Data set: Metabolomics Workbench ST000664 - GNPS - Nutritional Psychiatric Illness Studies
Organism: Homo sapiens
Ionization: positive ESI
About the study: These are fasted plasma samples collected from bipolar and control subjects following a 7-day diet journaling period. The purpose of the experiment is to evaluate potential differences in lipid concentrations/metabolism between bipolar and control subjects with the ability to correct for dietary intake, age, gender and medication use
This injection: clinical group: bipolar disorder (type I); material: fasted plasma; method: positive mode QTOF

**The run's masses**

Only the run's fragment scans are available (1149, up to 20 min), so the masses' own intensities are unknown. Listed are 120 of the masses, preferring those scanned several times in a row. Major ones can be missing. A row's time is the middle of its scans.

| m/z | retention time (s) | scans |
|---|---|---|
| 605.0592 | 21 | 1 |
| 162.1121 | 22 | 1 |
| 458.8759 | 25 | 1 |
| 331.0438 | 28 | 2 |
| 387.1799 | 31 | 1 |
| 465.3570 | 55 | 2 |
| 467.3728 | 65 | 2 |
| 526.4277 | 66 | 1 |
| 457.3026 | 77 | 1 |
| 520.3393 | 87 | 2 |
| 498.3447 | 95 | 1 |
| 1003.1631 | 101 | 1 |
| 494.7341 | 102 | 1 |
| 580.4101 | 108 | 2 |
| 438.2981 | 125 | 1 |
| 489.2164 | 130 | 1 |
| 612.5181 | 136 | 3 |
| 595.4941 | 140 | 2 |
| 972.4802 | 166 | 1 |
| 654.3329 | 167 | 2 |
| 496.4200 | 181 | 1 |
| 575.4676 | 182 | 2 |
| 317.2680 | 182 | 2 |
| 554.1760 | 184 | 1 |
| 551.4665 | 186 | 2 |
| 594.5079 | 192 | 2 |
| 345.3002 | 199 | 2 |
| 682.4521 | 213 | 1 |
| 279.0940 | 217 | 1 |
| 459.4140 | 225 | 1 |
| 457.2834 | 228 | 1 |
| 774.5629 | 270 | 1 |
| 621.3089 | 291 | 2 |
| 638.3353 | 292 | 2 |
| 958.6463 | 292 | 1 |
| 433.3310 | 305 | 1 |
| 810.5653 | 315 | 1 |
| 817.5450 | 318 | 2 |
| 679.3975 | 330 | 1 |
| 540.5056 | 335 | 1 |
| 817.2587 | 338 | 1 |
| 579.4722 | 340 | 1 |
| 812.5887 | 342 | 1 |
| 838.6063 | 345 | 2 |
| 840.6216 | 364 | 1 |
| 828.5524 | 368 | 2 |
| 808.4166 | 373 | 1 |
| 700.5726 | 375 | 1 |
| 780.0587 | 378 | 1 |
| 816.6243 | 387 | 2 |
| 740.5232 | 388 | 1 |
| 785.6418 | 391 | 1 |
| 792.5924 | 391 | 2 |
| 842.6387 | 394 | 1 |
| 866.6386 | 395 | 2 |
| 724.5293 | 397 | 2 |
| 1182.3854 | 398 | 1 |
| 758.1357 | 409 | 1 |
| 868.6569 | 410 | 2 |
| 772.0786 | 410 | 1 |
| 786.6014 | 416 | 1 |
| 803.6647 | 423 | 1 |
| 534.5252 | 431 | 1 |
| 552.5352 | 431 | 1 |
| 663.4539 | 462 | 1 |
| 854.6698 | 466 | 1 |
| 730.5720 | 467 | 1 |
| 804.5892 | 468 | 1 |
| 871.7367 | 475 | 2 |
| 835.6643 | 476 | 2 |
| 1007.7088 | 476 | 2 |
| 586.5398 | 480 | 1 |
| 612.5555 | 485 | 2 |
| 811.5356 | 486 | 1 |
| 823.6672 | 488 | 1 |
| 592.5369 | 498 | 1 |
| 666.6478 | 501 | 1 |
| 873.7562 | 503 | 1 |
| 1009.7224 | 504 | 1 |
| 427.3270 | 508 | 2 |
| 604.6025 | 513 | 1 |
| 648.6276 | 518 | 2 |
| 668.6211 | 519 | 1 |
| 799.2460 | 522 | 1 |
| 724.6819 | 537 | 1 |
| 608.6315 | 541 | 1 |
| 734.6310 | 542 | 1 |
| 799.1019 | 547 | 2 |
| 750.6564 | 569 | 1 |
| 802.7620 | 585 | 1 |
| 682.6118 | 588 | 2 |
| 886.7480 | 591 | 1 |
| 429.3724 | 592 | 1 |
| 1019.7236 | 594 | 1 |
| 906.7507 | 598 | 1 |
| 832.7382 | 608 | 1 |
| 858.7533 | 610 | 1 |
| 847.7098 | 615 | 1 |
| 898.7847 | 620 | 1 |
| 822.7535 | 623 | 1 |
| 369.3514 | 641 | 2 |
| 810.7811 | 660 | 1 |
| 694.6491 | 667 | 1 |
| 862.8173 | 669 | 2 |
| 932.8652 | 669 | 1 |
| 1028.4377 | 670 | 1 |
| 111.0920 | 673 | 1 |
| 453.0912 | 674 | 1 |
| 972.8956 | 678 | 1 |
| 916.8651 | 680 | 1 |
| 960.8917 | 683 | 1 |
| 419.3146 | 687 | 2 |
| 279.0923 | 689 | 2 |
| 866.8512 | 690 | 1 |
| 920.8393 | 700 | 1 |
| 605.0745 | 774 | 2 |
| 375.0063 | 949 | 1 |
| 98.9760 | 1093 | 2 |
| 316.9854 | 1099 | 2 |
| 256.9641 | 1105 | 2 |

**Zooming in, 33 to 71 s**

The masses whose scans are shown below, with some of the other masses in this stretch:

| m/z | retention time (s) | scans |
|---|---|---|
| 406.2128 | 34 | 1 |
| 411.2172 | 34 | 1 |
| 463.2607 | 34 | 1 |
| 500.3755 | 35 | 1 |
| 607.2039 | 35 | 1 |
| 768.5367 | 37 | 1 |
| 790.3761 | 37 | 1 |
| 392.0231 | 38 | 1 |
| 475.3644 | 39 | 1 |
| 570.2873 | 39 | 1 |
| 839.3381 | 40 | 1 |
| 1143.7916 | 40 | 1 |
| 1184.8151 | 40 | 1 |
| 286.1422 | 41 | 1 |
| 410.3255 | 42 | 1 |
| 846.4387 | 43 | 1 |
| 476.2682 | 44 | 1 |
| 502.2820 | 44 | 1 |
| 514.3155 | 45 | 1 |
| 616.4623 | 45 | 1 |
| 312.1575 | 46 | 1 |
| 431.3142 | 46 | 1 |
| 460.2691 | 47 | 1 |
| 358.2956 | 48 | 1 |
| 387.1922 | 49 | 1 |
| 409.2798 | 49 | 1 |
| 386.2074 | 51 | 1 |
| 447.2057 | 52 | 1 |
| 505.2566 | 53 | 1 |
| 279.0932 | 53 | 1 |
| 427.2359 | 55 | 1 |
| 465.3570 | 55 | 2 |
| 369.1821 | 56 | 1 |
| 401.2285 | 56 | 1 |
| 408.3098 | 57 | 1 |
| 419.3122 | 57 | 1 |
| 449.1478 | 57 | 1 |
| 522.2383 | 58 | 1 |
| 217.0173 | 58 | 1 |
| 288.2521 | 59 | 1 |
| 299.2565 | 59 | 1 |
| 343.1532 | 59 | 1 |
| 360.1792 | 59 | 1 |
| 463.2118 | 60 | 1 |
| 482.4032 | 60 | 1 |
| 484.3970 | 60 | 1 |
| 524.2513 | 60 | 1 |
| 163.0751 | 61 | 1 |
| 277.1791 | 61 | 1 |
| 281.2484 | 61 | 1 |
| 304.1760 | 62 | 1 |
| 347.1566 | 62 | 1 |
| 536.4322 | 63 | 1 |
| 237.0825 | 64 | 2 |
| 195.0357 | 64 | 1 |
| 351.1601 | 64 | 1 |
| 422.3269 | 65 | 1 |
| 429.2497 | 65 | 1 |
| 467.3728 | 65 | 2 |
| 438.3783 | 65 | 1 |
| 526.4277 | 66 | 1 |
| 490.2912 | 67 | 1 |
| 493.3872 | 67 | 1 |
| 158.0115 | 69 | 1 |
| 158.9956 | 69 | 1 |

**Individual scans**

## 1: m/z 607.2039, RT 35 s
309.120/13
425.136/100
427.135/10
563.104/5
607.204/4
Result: Candidate ion formulas, none certain: C26H41O12P2+, score 0.08.

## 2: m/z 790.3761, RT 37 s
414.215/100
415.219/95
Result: Ion formula probably C44H56NO12+. This ion alone may not settle the call.

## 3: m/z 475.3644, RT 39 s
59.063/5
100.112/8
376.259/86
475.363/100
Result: Candidate ion formulas, none certain: C27H47N4O3+, score 0.12. By mass alone: 100.112 C6H14N+.

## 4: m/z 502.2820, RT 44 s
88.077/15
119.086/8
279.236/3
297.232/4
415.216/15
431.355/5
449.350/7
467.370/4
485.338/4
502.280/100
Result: By mass alone: 119.086 C9H11+, 88.077 C4H10NO+.

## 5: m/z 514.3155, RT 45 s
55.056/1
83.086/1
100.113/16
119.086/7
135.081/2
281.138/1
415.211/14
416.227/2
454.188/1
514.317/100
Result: Candidate ion formulas, none certain: C30H44NO6+, score 0.54. Under C30H44NO6+: assigned product ions: 415.211 C24H31O6+, 119.086 C9H11+, 100.113 C6H14N+.

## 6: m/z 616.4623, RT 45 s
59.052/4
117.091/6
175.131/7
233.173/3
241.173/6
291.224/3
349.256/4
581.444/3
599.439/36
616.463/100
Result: Tentatively PPG (10), CC(O)COC(C)COC(C)COC(C)COC(C)COC(C)COC(C)COC(C)COC(C)COC(C)CO (C30H62O11, [M+NH4]+). Class: Organooxygen compounds. A better scan would help confirm this.
Possible structures for C30H62O11 [M+NH4]+ (probability): PPG (10), CC(O)COC(C)COC(C)COC(C)COC(C)COC(C)COC(C)COC(C)COC(C)COC(C)CO, p=0.62; CC(O)COC(C)COC(C)COC(C)COC(C)COCC(C)OCC(C)OCC(C)OCC(C)OCC(C)O, p=0.10; other, p=0.28

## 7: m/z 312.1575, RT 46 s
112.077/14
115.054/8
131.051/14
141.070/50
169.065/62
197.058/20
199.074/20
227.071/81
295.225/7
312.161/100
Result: Assigned ions: 227.071 C14H11O3+, 169.065 C12H9O+. Likely Piperettine, O=C(C=CC=CC=Cc1ccc2c(c1)OCO2)N1CCCCC1 (C19H21NO3, [M+H]+).
Possible structures for C19H21NO3 [M+H]+ (probability): Piperettine, O=C(C=CC=CC=Cc1ccc2c(c1)OCO2)N1CCCCC1, p=0.71; other, p=0.29

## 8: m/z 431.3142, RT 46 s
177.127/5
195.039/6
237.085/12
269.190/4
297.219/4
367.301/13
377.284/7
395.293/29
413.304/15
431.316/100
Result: The ion is C27H43O4+. A better scan would help confirm this.

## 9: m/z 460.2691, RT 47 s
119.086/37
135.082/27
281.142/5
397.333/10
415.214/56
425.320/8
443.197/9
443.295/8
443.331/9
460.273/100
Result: Mass differences fit C2H7N to 415.214. By mass alone: 119.086 C9H11+.

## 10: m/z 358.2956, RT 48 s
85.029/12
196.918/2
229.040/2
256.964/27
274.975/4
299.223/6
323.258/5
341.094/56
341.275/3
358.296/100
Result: The ion is C20H40NO4+.

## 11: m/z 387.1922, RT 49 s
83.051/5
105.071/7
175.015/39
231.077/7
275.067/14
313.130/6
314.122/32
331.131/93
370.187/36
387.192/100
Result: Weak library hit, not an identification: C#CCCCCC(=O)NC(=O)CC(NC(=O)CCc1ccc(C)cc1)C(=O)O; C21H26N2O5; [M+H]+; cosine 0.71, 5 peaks. Candidate ion formulas, none certain: C21H27N2O5+, score 0.14. Mass differences fit C4H8 to 331.131. By mass alone: 105.071 C8H9+.

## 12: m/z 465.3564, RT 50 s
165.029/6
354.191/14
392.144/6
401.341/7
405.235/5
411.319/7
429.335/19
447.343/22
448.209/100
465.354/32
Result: Ion formula probably C28H49O5+. A better scan would help confirm this. Much of the strong signal is not assigned to this ion.

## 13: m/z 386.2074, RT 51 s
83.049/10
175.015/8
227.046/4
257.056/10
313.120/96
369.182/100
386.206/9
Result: Ion formula probably C19H33NO5P+.

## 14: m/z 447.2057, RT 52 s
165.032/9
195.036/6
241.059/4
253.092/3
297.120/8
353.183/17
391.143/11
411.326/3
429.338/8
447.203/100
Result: Mass differences fit C4H8 to 391.143.

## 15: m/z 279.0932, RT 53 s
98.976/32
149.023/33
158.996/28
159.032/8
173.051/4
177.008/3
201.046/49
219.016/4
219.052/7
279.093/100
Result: [M+H]+ of C18H15OP: Triphenylphosphine oxide, O=P(c1ccccc1)(c1ccccc1)c1ccccc1, or an isomer much like it.

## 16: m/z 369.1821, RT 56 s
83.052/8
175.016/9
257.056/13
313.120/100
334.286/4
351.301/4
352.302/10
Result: Ion formula probably C21H25N2O4+. A better scan would help confirm this.

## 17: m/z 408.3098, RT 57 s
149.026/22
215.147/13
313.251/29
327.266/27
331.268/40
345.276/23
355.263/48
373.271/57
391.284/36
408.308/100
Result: The ion is C24H42NO4+.

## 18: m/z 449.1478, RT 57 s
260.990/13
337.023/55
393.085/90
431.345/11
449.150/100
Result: Ion formula probably C19H31O8P2+. A better scan would help confirm this.
Possible structures for C19H30O8P2 [M+H]+ (probability): CC(C)(C)c1ccc(OP2(=O)OCC3(COP(=O)(O)OC3)CO2)c(C(C)(C)C)c1, p=0.32; other, p=0.68

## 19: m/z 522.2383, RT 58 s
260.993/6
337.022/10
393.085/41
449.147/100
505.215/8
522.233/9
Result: Candidate ion formulas, none certain: C23H40NO10S+, score 0.23.

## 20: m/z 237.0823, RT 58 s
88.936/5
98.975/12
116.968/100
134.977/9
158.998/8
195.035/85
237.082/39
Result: Reads as inorganic or metal-containing ion.

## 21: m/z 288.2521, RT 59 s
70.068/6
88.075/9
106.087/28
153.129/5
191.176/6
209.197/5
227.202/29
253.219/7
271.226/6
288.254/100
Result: Peaks explained: 271.226 C16H31O3+, 227.202 C14H27O2+, 106.087 C4H12NO2+, 88.075 C4H10NO+. [M+H]+ of C16H33NO3; probably Lauryl diethanolamide, CCCCCCCCCCCC(=O)N(CCO)CCO or a near isomer. Class: Fatty Acyls.

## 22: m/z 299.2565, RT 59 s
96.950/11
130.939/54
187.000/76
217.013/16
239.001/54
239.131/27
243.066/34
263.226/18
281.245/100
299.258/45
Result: Ion formula probably C18H35O3+. Much of the strong signal is not assigned to this ion.

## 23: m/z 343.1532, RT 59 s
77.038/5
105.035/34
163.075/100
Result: Tentatively Di(propylene glycol) dibenzoate, CC(COCC(C)OC(=O)c1ccccc1)OC(=O)c1ccccc1 (C20H22O5, [M+H]+).
Possible structures for C20H22O5 [M+H]+ (probability): Di(propylene glycol) dibenzoate, CC(COCC(C)OC(=O)c1ccccc1)OC(=O)c1ccccc1, p=0.68; 2-(2-benzoyloxypropoxy)propyl benzoate, CC(COC(=O)c1ccccc1)OCC(C)OC(=O)c1ccccc1, p=0.09; 3-(3-benzoyloxypropoxy)propyl benzoate, O=C(OCCCOCCCOC(=O)c1ccccc1)c1ccccc1, p=0.08; 2-(1-benzoyloxypropan-2-yloxy)propyl benzoate, CC(COC(=O)c1ccccc1)OC(C)COC(=O)c1ccccc1, p=0.08; other, p=0.07

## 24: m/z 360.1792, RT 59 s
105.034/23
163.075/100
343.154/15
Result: Elutes with scan 23, and the two masses fit one molecule, C20H22O5, as [M+H]+ there and [M+NH4]+ here. Fragments: 343.154 C20H23O5+, 163.075 C10H11O2+, 105.034 C7H5O+. [M+NH4]+ of C20H22O5; a weak lead is Di(propylene glycol) dibenzoate, CC(COCC(C)OC(=O)c1ccccc1)OC(=O)c1ccccc1 or something close to it.
Possible structures for C20H22O5 [M+NH4]+ (probability): Di(propylene glycol) dibenzoate, CC(COCC(C)OC(=O)c1ccccc1)OC(=O)c1ccccc1, p=0.40; 3-(3-benzoyloxypropoxy)propyl benzoate, O=C(OCCCOCCCOC(=O)c1ccccc1)c1ccccc1, p=0.08; 2-(2-benzoyloxypropoxy)propyl benzoate, CC(COC(=O)c1ccccc1)OCC(C)OC(=O)c1ccccc1, p=0.04; 2-(1-benzoyloxypropan-2-yloxy)propyl benzoate, CC(COC(=O)c1ccccc1)OC(C)COC(=O)c1ccccc1, p=0.03; other, p=0.45

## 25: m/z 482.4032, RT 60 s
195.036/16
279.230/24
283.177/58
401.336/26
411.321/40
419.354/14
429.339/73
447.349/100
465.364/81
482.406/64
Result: Ion formula probably C25H56NO7+. A better scan would help confirm this.

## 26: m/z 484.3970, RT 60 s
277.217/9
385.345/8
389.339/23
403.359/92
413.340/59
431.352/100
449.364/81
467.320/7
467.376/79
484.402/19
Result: Peaks explained: 467.376 C28H51O5+, 449.364 C28H49O4+, 431.352 C28H47O3+, 413.340 C28H45O2+, 403.359 C27H47O2+, 385.345 C27H45O+. Ion formula probably C28H54NO5+.

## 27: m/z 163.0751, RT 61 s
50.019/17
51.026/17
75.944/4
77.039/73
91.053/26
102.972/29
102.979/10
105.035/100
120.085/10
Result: Candidate ion formulas, none certain: C10H11O2+, score 0.78. By mass alone: 77.039 C6H5+.

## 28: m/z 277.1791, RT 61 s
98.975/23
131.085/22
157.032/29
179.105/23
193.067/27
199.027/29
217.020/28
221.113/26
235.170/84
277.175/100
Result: Mass differences fit C2H2O to 235.170. By mass alone: 131.085 C10H11+.

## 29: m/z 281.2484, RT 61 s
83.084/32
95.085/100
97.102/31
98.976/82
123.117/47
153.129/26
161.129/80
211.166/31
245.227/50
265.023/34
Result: Mass differences fit 2 H2O to 245.227. By mass alone: 123.117 C9H15+, 97.102 C7H13+.

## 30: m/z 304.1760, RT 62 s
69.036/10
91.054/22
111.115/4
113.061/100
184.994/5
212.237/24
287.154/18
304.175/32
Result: Likely C=C(C)C(=O)OCCOCCOCCOC(=O)C(=C)C (C14H22O6, [M+NH4]+). Class: Carboxylic acids and derivatives. A better scan would help confirm this.
Possible structures for C14H22O6 [M+NH4]+ (probability): C=C(C)C(=O)OCCOCCOCCOC(=O)C(=C)C, p=0.75; other, p=0.25

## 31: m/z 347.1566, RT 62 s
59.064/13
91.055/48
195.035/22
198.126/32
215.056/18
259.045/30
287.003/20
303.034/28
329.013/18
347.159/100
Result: The ion is C22H23N2S+. A better scan would help confirm this.

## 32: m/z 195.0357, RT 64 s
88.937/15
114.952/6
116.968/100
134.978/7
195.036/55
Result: Reads as inorganic or metal-containing ion.

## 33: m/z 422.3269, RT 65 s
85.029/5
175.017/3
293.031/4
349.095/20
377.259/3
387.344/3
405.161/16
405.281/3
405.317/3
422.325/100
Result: Ion formula probably C25H44NO4+. A better scan would help confirm this.

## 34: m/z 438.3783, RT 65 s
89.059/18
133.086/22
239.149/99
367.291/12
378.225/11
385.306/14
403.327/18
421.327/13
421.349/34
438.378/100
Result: Ion formula probably C23H52NO6+. Class: Organooxygen compounds.
Possible structures for C23H48O6 [M+NH4]+ (probability): 2-[2-[2-[2-(2-tridecoxyethoxy)ethoxy]ethoxy]ethoxy]ethanol, CCCCCCCCCCCCCOCCOCCOCCOCCOCCO, p=0.21; CCCCCCCCCC(CCC)OCCOCCOCCOCCOCCO, p=0.04; CC(C)CC(C)CCCC(C)CCOCCOCCOCCOCCOCCO, p=0.03; other, p=0.72

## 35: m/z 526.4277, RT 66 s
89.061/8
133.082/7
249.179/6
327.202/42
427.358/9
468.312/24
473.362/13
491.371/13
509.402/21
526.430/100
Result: The ion is C27H60NO8+. A better scan would help confirm this.

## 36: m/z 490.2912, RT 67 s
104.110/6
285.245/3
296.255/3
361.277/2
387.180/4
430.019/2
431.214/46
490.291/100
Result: Assigned ions: 431.214 C19H37NaO7P+, 296.255 C16H35NNaO2+. Tentatively the lipid LPC 14:0 (C22H46NO7P, [M+Na]+).

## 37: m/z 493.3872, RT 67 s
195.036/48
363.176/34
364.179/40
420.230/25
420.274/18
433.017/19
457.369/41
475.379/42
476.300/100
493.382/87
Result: Ion formula probably C30H53O5+. A better scan would help confirm this.

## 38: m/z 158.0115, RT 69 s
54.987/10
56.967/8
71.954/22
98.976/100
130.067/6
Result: Reads as inorganic or metal-containing ion.

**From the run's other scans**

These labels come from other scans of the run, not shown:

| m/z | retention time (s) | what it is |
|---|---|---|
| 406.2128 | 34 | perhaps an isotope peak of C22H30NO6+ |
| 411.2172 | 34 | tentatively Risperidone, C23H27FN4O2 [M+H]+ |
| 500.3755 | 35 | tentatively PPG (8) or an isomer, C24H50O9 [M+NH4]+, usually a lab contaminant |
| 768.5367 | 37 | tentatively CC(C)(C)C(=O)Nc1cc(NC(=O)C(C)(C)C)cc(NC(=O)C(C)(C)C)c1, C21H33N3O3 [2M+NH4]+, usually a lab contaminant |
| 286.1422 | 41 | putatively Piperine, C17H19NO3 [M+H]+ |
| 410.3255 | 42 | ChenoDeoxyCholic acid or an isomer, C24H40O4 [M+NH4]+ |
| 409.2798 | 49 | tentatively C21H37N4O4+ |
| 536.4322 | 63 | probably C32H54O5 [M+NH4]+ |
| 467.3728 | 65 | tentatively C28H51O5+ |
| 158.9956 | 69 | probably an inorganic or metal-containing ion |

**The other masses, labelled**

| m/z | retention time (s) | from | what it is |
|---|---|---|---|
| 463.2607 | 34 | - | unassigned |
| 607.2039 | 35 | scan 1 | unassigned |
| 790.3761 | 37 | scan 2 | tentatively C44H56NO12+ |
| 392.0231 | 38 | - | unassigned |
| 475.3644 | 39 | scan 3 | unassigned |
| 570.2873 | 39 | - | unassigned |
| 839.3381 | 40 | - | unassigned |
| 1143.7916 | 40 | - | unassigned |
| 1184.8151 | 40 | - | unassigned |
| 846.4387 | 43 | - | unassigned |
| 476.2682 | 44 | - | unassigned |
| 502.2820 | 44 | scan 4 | unassigned |
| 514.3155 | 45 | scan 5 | unassigned |
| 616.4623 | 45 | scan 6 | tentatively PPG (10), C30H62O11 [M+NH4]+, usually a lab contaminant |
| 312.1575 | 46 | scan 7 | likely Piperettine, C19H21NO3 [M+H]+ |
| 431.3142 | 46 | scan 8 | probably C27H43O4+ |
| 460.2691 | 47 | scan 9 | unassigned |
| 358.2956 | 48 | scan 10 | probably C20H40NO4+ |
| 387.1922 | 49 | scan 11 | unassigned |
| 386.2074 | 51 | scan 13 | tentatively C19H33NO5P+ |
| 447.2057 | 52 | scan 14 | unassigned |
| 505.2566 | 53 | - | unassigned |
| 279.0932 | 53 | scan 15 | likely Triphenylphosphine oxide or an isomer, C18H15OP [M+H]+, usually a lab contaminant |
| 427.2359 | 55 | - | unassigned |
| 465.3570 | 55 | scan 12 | tentatively C28H49O5+ (the spectrum may be mixed) |
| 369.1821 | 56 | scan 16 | tentatively C21H25N2O4+ |
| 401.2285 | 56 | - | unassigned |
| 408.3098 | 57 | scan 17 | probably C24H42NO4+ |
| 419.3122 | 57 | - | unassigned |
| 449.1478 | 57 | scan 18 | tentatively C19H31O8P2+ |
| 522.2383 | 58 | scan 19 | unassigned |
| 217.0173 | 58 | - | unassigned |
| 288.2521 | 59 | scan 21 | likely Lauryl diethanolamide or an isomer, C16H33NO3 [M+H]+, usually a lab contaminant |
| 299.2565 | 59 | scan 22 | tentatively C18H35O3+ (the spectrum may be mixed) |
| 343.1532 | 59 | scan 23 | tentatively Di(propylene glycol) dibenzoate, C20H22O5 [M+H]+, usually a lab contaminant |
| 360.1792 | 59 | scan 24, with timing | probably [M+NH4]+ of the molecule that gives 343.1532 (tentatively Di(propylene glycol) dibenzoate), usually a lab contaminant |
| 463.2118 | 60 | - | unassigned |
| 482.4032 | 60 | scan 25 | tentatively C25H56NO7+ |
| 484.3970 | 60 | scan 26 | tentatively C28H54NO5+ |
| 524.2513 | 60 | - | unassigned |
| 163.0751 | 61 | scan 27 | unassigned |
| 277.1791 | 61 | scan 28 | unassigned |
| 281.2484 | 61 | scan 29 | unassigned |
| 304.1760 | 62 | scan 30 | likely C=C(C)C(=O)OCCOCCOCCOC(=O)C(=C)C, C14H22O6 [M+NH4]+, usually a lab contaminant |
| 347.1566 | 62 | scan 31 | probably C22H23N2S+ |
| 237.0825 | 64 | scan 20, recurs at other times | probably an inorganic or metal-containing ion (perhaps background, or a peak's tail) |
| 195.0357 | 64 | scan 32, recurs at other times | probably an inorganic or metal-containing ion (perhaps background, or a peak's tail) |
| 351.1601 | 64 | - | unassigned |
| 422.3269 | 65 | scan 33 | tentatively C25H44NO4+ |
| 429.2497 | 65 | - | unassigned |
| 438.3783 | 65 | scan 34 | tentatively C23H52NO6+ |
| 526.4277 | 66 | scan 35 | probably C27H60NO8+ |
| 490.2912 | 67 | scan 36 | tentatively LPC 14:0, C22H46NO7P [M+Na]+ |
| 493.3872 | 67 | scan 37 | tentatively C30H53O5+ |
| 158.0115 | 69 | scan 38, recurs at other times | probably an inorganic or metal-containing ion (perhaps background, or a peak's tail) |

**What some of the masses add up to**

- At 59 s, 2 masses probably come from one molecule, tentatively Di(propylene glycol) dibenzoate (C20H22O5), usually a lab contaminant: 343.1532 [M+H]+ and 360.1792 [M+NH4]+.